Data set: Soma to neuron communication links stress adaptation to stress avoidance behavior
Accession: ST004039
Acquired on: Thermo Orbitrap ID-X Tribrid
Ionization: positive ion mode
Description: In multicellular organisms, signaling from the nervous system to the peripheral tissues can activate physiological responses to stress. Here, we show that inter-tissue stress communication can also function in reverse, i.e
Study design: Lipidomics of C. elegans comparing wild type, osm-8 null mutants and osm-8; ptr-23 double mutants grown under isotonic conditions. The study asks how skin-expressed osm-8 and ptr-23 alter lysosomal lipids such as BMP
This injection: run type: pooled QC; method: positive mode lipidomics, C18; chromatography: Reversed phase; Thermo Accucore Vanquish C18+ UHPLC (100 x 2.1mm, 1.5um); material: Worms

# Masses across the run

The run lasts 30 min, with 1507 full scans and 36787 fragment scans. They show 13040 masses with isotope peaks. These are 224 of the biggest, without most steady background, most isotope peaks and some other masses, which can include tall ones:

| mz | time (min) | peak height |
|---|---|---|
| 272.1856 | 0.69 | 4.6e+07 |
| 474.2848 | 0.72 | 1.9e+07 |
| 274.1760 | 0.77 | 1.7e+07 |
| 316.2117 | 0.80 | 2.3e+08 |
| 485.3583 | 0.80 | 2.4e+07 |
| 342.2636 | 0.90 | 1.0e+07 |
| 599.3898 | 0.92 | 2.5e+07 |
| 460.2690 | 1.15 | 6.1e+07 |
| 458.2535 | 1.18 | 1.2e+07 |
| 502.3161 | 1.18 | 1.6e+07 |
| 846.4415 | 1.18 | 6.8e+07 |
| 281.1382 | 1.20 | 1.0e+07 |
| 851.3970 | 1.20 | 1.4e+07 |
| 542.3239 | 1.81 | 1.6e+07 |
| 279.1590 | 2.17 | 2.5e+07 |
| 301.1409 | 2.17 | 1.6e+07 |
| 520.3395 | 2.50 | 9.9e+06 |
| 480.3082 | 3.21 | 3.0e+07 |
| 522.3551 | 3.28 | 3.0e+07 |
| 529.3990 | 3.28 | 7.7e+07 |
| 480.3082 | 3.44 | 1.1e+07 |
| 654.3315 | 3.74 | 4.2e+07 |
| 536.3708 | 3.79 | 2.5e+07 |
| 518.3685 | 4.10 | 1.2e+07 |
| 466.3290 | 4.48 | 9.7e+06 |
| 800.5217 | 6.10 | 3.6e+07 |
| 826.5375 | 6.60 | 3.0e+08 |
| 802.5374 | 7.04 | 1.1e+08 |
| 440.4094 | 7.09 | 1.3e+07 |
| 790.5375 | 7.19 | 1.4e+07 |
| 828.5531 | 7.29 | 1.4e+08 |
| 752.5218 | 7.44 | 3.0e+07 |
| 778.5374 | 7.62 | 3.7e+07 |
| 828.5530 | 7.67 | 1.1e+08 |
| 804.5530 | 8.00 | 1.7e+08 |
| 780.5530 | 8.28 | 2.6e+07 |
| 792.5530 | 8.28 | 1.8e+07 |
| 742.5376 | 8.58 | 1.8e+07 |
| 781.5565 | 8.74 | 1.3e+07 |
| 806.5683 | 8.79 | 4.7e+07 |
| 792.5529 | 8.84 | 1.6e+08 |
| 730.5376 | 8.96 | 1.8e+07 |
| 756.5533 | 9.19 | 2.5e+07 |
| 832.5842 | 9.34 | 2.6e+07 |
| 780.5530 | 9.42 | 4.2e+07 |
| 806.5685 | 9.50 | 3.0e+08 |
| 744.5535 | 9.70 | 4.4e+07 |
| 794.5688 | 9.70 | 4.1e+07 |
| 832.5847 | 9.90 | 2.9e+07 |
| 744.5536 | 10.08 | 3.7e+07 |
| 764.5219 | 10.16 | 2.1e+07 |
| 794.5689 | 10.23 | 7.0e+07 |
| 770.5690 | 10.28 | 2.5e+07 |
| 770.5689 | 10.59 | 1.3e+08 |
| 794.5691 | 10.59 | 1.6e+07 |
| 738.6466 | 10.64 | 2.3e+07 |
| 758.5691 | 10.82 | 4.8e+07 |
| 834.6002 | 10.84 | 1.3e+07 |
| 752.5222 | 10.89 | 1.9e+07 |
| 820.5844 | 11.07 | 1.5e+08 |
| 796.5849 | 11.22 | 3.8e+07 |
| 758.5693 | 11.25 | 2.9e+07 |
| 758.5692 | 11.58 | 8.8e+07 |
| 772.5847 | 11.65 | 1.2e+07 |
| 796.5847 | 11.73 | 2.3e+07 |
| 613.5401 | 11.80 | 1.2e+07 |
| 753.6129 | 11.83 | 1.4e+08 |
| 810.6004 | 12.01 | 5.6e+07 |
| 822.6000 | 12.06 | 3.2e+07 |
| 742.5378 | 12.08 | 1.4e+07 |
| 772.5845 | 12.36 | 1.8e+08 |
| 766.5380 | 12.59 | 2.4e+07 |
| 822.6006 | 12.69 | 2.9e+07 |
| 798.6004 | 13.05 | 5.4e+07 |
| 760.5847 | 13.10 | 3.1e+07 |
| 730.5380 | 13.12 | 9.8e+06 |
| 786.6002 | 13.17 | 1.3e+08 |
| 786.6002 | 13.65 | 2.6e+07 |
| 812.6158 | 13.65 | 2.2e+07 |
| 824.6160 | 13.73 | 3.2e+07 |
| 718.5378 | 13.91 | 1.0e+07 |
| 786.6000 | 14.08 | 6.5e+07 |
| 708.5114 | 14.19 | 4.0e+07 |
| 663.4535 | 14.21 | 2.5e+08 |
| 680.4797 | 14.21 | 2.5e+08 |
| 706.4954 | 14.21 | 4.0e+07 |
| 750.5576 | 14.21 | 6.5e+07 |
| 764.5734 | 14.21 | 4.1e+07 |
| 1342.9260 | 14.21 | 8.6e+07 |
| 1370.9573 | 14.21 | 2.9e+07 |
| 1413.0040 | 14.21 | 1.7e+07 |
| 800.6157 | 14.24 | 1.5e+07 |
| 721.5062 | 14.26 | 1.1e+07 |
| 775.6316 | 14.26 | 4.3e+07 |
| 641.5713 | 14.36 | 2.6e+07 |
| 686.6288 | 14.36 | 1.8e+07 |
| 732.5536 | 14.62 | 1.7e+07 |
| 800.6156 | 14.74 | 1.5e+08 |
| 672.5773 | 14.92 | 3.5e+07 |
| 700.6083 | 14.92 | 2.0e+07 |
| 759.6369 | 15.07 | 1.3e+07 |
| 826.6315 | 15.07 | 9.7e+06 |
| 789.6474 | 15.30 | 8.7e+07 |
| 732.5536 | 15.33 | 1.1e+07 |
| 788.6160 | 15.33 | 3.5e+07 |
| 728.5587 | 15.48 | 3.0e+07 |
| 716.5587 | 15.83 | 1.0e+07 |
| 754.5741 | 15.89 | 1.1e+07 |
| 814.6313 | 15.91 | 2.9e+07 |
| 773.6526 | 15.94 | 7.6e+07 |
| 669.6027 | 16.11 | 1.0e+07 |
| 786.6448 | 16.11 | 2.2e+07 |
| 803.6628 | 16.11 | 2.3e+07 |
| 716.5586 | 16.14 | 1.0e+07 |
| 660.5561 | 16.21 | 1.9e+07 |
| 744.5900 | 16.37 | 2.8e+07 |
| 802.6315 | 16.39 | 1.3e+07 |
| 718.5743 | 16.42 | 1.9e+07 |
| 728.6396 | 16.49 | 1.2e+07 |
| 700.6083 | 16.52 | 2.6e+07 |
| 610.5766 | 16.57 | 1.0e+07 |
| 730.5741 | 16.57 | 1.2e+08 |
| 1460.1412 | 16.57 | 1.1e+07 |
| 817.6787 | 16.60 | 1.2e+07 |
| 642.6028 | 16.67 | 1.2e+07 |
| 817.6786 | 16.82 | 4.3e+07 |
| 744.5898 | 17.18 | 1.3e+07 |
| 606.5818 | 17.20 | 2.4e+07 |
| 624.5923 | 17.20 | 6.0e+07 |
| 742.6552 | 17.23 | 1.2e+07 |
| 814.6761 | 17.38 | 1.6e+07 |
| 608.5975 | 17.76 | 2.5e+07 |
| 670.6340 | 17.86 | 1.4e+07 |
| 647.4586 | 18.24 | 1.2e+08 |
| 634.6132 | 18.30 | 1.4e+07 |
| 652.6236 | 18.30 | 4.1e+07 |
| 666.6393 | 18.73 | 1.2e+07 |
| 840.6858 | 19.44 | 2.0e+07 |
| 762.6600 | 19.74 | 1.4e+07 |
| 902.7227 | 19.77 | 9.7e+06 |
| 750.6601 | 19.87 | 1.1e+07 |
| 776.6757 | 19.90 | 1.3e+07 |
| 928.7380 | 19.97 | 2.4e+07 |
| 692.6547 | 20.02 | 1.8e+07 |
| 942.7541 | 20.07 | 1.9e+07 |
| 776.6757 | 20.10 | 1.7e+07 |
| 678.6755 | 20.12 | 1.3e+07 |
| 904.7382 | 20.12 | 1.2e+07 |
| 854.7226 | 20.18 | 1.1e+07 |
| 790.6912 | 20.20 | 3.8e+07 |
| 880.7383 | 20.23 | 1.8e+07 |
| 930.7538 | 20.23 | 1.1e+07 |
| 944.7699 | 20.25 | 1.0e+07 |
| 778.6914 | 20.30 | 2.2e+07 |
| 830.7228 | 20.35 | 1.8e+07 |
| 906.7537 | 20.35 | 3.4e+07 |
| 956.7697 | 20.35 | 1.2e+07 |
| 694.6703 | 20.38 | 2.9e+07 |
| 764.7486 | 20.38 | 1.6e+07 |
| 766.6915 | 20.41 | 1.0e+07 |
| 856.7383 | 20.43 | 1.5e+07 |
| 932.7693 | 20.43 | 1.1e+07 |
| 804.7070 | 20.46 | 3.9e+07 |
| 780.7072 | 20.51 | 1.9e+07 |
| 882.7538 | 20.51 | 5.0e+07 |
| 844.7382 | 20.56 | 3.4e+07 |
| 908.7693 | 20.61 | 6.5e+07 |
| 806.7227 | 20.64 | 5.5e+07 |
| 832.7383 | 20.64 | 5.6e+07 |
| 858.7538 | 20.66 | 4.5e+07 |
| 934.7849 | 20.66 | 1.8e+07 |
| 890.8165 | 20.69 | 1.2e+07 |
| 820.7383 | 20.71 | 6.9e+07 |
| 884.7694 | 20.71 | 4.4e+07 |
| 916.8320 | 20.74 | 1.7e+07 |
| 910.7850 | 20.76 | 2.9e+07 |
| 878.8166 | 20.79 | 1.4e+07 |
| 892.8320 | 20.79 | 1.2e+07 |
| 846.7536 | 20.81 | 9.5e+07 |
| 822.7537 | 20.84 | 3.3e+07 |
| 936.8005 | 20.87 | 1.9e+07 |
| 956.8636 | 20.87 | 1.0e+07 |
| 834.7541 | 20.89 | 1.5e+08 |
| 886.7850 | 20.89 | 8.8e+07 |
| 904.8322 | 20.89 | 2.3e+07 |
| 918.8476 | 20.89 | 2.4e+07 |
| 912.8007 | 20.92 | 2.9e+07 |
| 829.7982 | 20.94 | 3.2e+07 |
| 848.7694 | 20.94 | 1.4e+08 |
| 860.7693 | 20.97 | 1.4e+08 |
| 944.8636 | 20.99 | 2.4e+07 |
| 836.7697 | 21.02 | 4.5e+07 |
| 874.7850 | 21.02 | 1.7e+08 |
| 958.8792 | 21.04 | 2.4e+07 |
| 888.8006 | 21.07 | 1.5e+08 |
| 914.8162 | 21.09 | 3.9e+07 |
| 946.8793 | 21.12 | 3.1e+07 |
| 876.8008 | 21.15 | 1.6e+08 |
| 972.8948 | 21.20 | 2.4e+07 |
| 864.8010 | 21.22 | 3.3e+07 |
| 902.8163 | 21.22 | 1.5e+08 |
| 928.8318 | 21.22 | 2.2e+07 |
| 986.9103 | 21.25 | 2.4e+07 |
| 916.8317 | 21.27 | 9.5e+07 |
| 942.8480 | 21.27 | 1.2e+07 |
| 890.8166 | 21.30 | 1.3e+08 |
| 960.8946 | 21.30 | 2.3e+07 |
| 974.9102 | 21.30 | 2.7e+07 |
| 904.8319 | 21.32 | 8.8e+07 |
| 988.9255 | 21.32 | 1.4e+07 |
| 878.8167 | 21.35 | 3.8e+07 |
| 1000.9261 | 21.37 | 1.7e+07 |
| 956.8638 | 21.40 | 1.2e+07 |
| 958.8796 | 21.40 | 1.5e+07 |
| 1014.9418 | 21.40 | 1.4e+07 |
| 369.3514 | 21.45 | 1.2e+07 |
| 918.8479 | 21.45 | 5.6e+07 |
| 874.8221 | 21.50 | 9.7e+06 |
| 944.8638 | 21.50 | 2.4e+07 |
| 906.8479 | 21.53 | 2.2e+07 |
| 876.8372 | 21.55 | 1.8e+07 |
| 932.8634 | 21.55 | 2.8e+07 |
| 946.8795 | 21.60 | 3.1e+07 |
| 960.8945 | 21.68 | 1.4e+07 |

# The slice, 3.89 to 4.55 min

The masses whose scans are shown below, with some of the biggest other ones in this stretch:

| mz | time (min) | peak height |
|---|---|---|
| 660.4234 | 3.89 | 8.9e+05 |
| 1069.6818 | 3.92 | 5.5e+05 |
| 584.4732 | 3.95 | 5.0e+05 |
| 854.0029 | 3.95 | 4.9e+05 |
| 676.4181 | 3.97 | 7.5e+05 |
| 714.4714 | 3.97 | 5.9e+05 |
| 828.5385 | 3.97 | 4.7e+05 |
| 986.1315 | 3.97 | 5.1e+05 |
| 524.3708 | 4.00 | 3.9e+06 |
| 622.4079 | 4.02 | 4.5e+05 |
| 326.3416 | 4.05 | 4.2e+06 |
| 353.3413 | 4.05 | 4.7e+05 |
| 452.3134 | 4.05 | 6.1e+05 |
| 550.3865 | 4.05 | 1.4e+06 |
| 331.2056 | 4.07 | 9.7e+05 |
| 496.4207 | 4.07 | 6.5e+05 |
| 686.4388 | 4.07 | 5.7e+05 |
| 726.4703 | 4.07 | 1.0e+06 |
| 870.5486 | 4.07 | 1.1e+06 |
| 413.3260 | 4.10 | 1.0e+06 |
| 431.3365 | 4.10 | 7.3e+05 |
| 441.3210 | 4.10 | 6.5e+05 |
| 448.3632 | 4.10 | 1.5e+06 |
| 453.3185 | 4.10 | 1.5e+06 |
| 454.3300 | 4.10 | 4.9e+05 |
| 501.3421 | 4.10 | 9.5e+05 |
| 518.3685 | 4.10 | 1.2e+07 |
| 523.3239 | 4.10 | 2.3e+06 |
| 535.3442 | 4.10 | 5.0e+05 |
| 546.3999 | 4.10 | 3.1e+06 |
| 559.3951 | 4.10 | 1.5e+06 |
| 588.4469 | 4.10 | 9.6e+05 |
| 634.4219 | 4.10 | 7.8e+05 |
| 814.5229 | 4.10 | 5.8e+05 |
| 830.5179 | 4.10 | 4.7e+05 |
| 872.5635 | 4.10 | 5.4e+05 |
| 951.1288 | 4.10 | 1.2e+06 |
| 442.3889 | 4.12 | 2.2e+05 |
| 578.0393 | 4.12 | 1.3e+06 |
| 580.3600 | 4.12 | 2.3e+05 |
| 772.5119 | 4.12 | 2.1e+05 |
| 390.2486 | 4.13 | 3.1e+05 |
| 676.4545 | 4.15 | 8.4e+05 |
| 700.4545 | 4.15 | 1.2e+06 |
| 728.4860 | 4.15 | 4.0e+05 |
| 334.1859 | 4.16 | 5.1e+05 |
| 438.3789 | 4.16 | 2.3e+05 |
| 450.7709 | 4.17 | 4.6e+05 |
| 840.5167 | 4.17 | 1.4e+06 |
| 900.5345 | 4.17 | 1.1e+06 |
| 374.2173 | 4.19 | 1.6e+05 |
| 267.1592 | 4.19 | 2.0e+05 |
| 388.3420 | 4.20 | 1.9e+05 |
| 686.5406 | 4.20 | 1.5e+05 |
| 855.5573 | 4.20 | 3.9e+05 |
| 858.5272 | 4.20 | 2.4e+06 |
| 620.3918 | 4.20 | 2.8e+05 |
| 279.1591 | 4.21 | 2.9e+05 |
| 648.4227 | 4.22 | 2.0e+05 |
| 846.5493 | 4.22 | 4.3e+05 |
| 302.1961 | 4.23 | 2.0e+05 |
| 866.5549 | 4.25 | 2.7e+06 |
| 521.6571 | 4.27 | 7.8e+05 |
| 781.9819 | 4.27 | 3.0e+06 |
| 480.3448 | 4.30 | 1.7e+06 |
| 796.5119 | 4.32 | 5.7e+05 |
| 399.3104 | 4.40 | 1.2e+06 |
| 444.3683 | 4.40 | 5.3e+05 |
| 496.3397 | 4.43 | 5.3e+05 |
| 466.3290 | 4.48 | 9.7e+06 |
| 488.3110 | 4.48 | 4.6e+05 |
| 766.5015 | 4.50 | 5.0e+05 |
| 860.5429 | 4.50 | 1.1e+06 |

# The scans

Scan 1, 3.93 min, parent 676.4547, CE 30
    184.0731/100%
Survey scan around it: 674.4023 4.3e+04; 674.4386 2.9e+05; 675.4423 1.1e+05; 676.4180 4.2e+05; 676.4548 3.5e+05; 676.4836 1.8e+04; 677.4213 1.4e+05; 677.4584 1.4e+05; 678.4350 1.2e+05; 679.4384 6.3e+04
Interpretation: Best ion formula, uncertain: C35H67NO9P+. The spectrum may be mixed.
Peak assignments:
184.0731 C5H15NO4P+

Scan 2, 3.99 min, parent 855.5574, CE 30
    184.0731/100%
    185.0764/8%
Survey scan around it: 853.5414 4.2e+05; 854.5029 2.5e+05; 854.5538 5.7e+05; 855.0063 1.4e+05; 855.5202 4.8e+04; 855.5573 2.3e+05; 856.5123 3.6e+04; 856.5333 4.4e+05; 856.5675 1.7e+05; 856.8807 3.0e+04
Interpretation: Best ion formula, uncertain: C46H81NO11P+. The selected precursor is its M+1 isotope peak. Confidence 0.70.

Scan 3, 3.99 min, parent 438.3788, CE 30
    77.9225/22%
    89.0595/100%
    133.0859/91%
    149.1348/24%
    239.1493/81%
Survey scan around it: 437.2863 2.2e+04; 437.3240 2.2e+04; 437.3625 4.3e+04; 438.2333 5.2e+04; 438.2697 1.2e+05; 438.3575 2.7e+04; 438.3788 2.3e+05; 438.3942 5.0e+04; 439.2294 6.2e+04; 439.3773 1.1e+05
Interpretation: Best ion formula, uncertain: C23H52NO6+. Confidence 0.89. Class: Organooxygen compounds. The spectrum may be mixed.
Peak assignments:
239.1493 C10H23O6+

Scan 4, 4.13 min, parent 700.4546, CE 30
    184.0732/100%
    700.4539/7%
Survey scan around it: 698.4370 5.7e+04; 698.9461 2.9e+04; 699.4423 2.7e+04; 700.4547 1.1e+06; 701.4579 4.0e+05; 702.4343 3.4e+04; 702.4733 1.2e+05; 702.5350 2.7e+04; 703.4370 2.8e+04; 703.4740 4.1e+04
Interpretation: Probably PS 31:2, C37H68NO10P, as [M+H-H2O]+. A better scan would help confirm this. Confidence 0.77.
Peak assignments:
700.4539 C37H67NO9P+ (precursor)
184.0732 C5H15NO4P+

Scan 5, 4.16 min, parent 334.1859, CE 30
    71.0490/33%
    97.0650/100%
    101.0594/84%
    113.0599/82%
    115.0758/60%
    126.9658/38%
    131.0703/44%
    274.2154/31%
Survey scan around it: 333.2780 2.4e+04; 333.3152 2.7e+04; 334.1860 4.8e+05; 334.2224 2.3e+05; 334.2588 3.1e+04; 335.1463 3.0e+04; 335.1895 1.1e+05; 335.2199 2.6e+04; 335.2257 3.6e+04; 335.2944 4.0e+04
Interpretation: Ion C15H28NO7+, likely [M+NH4]+ of C15H24O7; structure open. Confidence 0.77.
Peak assignments:
131.0703 C6H11O3+
115.0758 C6H11O2+
113.0599 C6H9O2+
101.0594 C5H9O2+
97.0650 C6H9O+
71.0490 C4H7O+

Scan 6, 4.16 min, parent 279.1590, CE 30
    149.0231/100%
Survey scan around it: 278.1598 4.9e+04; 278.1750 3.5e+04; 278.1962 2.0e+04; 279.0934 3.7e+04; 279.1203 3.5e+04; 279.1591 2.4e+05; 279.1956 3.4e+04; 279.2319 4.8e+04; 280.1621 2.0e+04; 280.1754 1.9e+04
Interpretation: Tentatively Dibutyl phthalate, CCCCOC(=O)c1ccccc1C(=O)OCCCC or a related isomer (C16H22O4, [M+H]+). Confidence 0.63. Class: Benzene and substituted derivatives.
Structure candidates for C16H22O4 [M+H]+, most likely first:
Dibutyl phthalate, CCCCOC(=O)c1ccccc1C(=O)OCCCC: 0.32
Diisobutyl phthalate, CC(C)COC(=O)c1ccccc1C(=O)OCC(C)C: 0.07
Octyl hydrogen phthalate, CCCCCCCCOC(=O)c1ccccc1C(=O)O: 0.06
something else: 0.55
Peak assignments:
149.0231 C8H5O3+

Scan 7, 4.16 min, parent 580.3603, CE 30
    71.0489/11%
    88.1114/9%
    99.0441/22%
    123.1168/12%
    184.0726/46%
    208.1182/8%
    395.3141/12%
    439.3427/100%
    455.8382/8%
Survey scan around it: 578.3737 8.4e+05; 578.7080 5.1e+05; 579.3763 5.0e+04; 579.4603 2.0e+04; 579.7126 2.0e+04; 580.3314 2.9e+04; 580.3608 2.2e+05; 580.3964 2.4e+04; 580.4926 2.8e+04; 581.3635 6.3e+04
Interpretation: The ion is C28H55NO9P+. Confidence 0.96. Class: Glycerophospholipids.
Peak assignments:
395.3141 C24H43O4+
208.1182 C8H18NO5+
184.0726 C5H15NO4P+
123.1168 C9H15+
99.0441 C5H7O2+
88.1114 C5H14N+
71.0489 C4H7O+

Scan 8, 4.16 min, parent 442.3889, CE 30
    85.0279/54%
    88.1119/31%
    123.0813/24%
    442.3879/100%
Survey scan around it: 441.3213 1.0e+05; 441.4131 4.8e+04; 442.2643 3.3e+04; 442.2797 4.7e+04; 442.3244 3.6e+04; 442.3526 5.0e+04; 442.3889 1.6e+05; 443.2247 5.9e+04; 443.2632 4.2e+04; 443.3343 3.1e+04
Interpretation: Tentatively the lipid CAR 19:0 (C26H51NO4, [M+H]+). Confidence 0.62. The spectrum may be mixed.
Peak assignments:
442.3879 C26H52NO4+ (precursor)
88.1119 C5H14N+
85.0279 C4H5O2+

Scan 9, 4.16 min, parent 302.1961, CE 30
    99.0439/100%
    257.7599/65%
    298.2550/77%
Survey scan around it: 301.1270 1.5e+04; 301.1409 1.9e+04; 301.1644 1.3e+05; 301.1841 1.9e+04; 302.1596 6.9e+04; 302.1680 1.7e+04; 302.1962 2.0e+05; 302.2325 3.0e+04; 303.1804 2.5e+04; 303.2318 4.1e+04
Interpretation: Best ion formula, uncertain: C15H28NO5+.

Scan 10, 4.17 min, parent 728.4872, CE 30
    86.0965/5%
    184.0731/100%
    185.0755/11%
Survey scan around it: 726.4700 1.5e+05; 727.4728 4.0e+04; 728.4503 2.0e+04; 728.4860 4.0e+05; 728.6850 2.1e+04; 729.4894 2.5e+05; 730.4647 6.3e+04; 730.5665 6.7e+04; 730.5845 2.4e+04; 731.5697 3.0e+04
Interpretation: Tentatively the lipid PS O-33:4 (C39H70NO9P, [M+H]+). A better scan would help confirm this. Confidence 0.66.
Peak assignments:
184.0731 C5H15NO4P+
86.0965 C5H12N+

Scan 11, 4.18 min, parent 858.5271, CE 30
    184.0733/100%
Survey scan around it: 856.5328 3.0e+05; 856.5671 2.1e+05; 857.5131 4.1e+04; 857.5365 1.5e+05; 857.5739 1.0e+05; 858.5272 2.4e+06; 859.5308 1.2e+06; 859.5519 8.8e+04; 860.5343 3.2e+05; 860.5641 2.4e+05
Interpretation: Best ion formula, uncertain: C46H78NNaO10P+. Another ion of the same compound would help confirm this. Confidence 0.77.

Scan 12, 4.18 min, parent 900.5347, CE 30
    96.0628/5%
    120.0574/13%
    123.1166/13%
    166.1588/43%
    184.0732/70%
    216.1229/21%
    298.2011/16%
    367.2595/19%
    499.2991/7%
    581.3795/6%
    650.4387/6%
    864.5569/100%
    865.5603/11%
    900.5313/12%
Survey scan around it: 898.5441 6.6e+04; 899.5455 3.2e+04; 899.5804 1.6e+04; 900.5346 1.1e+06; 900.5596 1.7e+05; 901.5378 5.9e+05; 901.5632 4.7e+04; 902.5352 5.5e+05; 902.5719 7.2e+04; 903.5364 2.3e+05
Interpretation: Losses from the precursor: HCl to 864.5569. Small ions: 166.1588 C11H20N+, 123.1166 C9H15+.

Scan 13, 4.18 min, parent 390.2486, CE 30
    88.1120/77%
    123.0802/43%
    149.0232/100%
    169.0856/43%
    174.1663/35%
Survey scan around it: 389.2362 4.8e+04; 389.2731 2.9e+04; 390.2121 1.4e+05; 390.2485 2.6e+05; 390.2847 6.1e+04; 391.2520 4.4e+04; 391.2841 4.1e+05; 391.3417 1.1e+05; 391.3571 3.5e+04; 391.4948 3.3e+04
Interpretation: Best ion formula, uncertain: C19H36NO7+. A better scan would help confirm this. Confidence 0.77.
Peak assignments:
169.0856 C9H13O3+
149.0232 C8H5O3+
123.0802 C8H11O+
88.1120 C5H14N+

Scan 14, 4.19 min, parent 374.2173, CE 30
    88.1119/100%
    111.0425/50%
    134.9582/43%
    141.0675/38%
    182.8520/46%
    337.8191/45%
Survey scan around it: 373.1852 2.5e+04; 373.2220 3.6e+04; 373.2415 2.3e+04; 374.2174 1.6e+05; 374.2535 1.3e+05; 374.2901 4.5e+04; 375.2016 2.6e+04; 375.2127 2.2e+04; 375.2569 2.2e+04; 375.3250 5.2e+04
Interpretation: Best ion formula, uncertain: C18H32NO7+. Another ion of the same compound would help confirm this. Much of the strong signal is not assigned to this ion. The spectrum may be mixed.

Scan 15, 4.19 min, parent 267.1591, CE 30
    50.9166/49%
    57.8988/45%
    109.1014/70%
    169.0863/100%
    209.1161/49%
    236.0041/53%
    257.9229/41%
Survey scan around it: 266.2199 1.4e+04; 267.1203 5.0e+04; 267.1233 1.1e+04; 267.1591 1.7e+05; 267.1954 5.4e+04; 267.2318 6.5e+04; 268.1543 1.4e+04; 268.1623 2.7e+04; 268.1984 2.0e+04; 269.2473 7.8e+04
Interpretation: Best ion formula, uncertain: C15H23O4+. Confidence 0.88. The spectrum may be mixed.
Peak assignments:
209.1161 C12H17O3+ loss of C3H6O
169.0863 C9H13O3+ loss of C6H10O
109.1014 C8H13+

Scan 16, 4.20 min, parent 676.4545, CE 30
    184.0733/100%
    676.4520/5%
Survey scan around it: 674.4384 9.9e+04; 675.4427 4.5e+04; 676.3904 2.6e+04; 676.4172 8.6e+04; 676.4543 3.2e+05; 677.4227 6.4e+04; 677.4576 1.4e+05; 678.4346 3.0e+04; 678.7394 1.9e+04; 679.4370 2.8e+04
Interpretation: Ion C35H67NO9P+, likely [M+H]+ of C35H66NO9P; structure open. Confidence 0.87. Class: Glycerophospholipids.
Peak assignments:
676.4520 C35H67NO9P+ (precursor)
184.0733 C5H15NO4P+

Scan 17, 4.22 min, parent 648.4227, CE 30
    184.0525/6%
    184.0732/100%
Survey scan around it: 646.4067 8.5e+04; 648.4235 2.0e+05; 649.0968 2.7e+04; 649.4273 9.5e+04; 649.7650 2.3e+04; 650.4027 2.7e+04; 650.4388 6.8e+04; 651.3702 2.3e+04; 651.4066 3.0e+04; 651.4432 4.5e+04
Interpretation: Tentatively the lipid PS 27:0 (C33H64NO10P, [M+H-H2O]+). Confidence 0.67.
Peak assignments:
184.0732 C5H15NO4P+

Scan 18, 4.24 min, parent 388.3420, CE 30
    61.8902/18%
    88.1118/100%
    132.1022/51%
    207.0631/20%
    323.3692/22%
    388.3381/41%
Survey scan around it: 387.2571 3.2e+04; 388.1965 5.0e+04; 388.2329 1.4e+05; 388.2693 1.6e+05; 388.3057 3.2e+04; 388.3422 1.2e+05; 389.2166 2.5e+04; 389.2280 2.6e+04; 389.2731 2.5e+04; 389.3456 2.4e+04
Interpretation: Best ion formula, uncertain: C22H46NO4+. Confidence 0.89. The spectrum may be mixed.
Peak assignments:
388.3381 C22H46NO4+ (precursor)
132.1022 C6H14NO2+
88.1118 C5H14N+

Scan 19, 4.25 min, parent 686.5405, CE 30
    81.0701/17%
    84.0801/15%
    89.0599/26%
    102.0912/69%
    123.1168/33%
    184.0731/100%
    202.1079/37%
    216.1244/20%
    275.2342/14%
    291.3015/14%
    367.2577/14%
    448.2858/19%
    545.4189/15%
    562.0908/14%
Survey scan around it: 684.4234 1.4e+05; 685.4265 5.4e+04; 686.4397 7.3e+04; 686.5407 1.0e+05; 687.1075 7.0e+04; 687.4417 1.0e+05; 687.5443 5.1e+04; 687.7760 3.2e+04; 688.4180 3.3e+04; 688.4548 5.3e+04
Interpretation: Small ions: 123.1168 C9H15+, 102.0912 C5H12NO+, 89.0599 C4H9O2+, 81.0701 C6H9+. Often a marker: 89.0599 (polyethylene glycol unit); isomers are possible. The spectrum may be mixed.

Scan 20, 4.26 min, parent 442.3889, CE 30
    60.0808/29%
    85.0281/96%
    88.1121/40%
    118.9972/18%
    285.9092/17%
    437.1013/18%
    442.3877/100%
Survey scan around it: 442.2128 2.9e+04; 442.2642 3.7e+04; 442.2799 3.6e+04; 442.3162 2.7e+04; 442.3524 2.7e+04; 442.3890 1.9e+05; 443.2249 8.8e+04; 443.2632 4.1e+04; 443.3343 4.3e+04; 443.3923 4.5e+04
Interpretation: Probably CAR 19:0, C26H51NO4, as [M+H]+. Confidence 0.82. The spectrum may be mixed.
Peak assignments:
442.3877 C26H52NO4+ (precursor)
88.1121 C5H14N+
85.0281 C4H5O2+
60.0808 C3H10N+

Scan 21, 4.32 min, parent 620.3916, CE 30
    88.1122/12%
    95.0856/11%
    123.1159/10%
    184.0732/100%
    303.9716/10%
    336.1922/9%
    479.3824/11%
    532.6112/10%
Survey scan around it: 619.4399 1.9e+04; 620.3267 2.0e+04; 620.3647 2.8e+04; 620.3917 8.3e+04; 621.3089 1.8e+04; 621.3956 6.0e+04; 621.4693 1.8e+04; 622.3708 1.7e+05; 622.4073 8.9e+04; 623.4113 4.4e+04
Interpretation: Best ion formula, uncertain: C31H59NO9P+. Confidence 0.66.
Peak assignments:
336.1922 C15H31NO5P+
184.0732 C5H15NO4P+
123.1159 C9H15+
95.0856 C7H11+
88.1122 C5H14N+

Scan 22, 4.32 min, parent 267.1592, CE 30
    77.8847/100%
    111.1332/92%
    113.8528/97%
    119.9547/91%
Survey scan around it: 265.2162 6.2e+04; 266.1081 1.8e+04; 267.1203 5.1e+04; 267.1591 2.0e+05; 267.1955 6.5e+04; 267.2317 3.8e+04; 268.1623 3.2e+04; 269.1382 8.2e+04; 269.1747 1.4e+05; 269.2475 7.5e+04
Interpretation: The ion is C15H23O4+. A better scan would help confirm this. Much of the strong signal is not assigned to this ion.

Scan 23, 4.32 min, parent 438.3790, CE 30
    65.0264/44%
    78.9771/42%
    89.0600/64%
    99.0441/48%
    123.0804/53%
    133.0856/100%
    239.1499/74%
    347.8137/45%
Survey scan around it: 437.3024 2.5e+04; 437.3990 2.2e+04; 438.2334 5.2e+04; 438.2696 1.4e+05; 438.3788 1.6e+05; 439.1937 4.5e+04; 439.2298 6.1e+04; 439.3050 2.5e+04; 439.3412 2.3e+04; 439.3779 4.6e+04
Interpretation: The ion is C23H52NO6+. A better scan would help confirm this. Confidence 0.91. The spectrum may be mixed.
Peak assignments:
123.0804 C8H11O+
99.0441 C5H7O2+

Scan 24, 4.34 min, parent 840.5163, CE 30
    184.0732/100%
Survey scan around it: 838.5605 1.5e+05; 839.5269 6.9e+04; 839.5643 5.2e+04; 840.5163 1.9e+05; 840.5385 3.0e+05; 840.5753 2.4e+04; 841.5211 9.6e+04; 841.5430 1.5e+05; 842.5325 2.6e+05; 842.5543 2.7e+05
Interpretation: Best ion formula, uncertain: C46H76NNaO9P+. Another ion of the same compound would help confirm this. Confidence 0.82. The spectrum may be mixed.

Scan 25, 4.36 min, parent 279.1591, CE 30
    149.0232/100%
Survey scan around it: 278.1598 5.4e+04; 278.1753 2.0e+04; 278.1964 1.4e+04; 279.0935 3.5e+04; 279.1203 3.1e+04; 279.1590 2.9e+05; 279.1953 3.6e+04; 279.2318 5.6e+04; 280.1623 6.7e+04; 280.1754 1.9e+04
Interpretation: Tentatively Diisobutyl phthalate, CC(C)COC(=O)c1ccccc1C(=O)OCC(C)C or a related isomer (C16H22O4, [M+H]+). Confidence 0.52. Class: Benzene and substituted derivatives.
Peak assignments:
149.0232 C8H5O3+

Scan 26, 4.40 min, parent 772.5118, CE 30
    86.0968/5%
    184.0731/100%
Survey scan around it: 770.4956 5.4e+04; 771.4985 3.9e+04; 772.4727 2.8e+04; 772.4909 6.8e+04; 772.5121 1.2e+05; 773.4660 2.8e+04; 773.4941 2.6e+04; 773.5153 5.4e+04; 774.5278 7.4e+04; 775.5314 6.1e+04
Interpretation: Probably PS 35:3, C41H74NO10P, as [M+H]+. Confidence 0.72.
Peak assignments:
184.0731 C5H15NO4P+
86.0968 C5H12N+

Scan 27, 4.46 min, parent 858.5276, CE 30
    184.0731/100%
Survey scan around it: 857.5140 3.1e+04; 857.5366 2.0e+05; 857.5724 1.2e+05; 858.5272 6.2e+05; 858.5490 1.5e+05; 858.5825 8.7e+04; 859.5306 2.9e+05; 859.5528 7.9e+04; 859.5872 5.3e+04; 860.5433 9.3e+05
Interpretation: Best ion formula, uncertain: C46H78NNaO10P+. Another ion of the same compound would help confirm this. Confidence 0.59.

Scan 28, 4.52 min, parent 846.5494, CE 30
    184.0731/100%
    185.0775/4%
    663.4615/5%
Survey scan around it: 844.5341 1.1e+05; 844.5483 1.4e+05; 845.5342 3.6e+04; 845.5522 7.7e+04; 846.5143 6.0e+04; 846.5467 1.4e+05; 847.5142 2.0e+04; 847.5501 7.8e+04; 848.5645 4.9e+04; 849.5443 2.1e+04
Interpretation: Best ion formula, uncertain: C44H81NO12P+. Confidence 0.81.
Peak assignments:
663.4615 C42H63O6+
184.0731 C5H15NO4P+

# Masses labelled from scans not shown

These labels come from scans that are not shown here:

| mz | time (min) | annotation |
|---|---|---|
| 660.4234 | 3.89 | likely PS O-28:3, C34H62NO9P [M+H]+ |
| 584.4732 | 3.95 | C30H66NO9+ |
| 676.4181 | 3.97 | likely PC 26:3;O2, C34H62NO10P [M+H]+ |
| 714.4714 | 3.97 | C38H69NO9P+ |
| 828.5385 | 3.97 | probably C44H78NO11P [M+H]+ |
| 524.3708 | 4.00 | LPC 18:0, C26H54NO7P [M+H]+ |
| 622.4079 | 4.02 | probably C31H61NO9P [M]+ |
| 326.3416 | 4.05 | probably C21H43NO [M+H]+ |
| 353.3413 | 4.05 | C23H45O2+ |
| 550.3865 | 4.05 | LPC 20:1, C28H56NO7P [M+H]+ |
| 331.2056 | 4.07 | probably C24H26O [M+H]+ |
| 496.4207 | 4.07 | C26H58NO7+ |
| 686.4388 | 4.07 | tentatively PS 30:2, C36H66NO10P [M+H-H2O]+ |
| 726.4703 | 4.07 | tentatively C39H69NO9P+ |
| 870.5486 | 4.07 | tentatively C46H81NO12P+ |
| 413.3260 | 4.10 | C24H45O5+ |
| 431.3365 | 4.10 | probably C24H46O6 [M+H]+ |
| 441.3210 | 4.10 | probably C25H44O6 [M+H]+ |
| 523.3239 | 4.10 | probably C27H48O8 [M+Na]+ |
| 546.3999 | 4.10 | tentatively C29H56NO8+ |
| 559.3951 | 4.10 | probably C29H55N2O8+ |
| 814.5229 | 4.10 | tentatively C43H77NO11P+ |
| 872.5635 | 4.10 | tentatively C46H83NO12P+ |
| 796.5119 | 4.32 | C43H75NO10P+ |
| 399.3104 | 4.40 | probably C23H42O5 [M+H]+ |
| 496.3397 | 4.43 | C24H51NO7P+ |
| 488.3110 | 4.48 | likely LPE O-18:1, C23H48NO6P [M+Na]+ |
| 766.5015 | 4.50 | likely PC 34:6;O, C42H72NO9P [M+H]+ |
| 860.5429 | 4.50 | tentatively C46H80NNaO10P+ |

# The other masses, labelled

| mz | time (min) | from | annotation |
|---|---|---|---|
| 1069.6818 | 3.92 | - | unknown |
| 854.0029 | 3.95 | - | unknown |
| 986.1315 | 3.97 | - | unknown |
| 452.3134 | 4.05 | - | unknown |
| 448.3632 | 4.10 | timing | probably [M+NH4]+ of the molecule that gives 431.3365 (C24H46O6) |
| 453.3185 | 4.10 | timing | probably [M+Na]+ of the molecule that gives 431.3365 (C24H46O6) |
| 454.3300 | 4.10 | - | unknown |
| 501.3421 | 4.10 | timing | probably [M+H]+ of the molecule that gives 523.3239 (C27H48O8) |
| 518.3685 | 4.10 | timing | probably [M+NH4]+ of the molecule that gives 523.3239 (C27H48O8) |
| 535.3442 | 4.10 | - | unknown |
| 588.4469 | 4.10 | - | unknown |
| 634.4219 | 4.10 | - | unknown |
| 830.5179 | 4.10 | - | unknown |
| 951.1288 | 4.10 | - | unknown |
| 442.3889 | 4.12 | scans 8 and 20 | likely CAR 19:0, C26H51NO4 [M+H]+ (the spectrum may be mixed) |
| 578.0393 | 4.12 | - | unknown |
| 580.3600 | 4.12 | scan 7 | C28H55NO9P+ |
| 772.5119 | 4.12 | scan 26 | likely PS 35:3, C41H74NO10P [M+H]+ |
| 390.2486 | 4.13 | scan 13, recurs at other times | tentatively C19H36NO7+ (perhaps background, or a peak's tail) |
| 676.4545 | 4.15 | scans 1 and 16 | probably C35H66NO9P [M+H]+ |
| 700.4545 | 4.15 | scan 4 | likely PS 31:2, C37H68NO10P [M+H-H2O]+ |
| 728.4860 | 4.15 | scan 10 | tentatively PS O-33:4, C39H70NO9P [M+H]+ |
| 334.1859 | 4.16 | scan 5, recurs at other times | probably C15H24O7 [M+NH4]+ (perhaps background, or a peak's tail) |
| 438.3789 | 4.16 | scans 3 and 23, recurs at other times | tentatively C23H52NO6+ (the spectrum may be mixed) (perhaps background, or a peak's tail) |
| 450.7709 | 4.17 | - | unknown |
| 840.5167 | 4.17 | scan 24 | tentatively C46H76NNaO9P+ (the spectrum may be mixed) |
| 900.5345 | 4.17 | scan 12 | unknown |
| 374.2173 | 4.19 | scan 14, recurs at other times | tentatively C18H32NO7+ (the spectrum may be mixed) (perhaps background, or a peak's tail) |
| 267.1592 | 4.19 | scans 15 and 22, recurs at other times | tentatively C15H23O4+ (the spectrum may be mixed) (perhaps background, or a peak's tail) |
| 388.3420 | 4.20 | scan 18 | tentatively C22H46NO4+ (the spectrum may be mixed) |
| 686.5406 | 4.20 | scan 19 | unknown |
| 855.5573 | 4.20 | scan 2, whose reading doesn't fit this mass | unknown |
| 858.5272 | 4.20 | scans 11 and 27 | tentatively C46H78NNaO10P+ |
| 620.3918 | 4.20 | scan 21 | tentatively C31H59NO9P+ |
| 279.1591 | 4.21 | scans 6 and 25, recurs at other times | tentatively Dibutyl phthalate or an isomer, C16H22O4 [M+H]+, usually a lab contaminant (perhaps background, or a peak's tail) |
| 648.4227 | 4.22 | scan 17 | tentatively PS 27:0, C33H64NO10P [M+H-H2O]+ |
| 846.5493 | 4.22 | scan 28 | tentatively C44H81NO12P+ |
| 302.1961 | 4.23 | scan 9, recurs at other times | tentatively C15H28NO5+ (perhaps background, or a peak's tail) |
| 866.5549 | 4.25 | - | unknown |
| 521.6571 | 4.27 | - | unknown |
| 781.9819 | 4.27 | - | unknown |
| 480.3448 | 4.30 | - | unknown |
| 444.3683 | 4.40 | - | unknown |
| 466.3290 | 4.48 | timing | probably [M+H]+ of the molecule that gives 488.3110 (likely LPE O-18:1) |

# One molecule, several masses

- At 4.10 min, 3 masses probably come from one molecule, C27H48O8: 523.3239 [M+Na]+, 501.3421 [M+H]+ and 518.3685 [M+NH4]+.
- At 4.10 min, 3 masses probably come from one molecule, C24H46O6: 431.3365 [M+H]+, 453.3185 [M+Na]+ and 448.3632 [M+NH4]+.
- At 4.48 min, 2 masses probably come from one molecule, likely LPE O-18:1 (C23H48NO6P): 488.3110 [M+Na]+ and 466.3290 [M+H]+.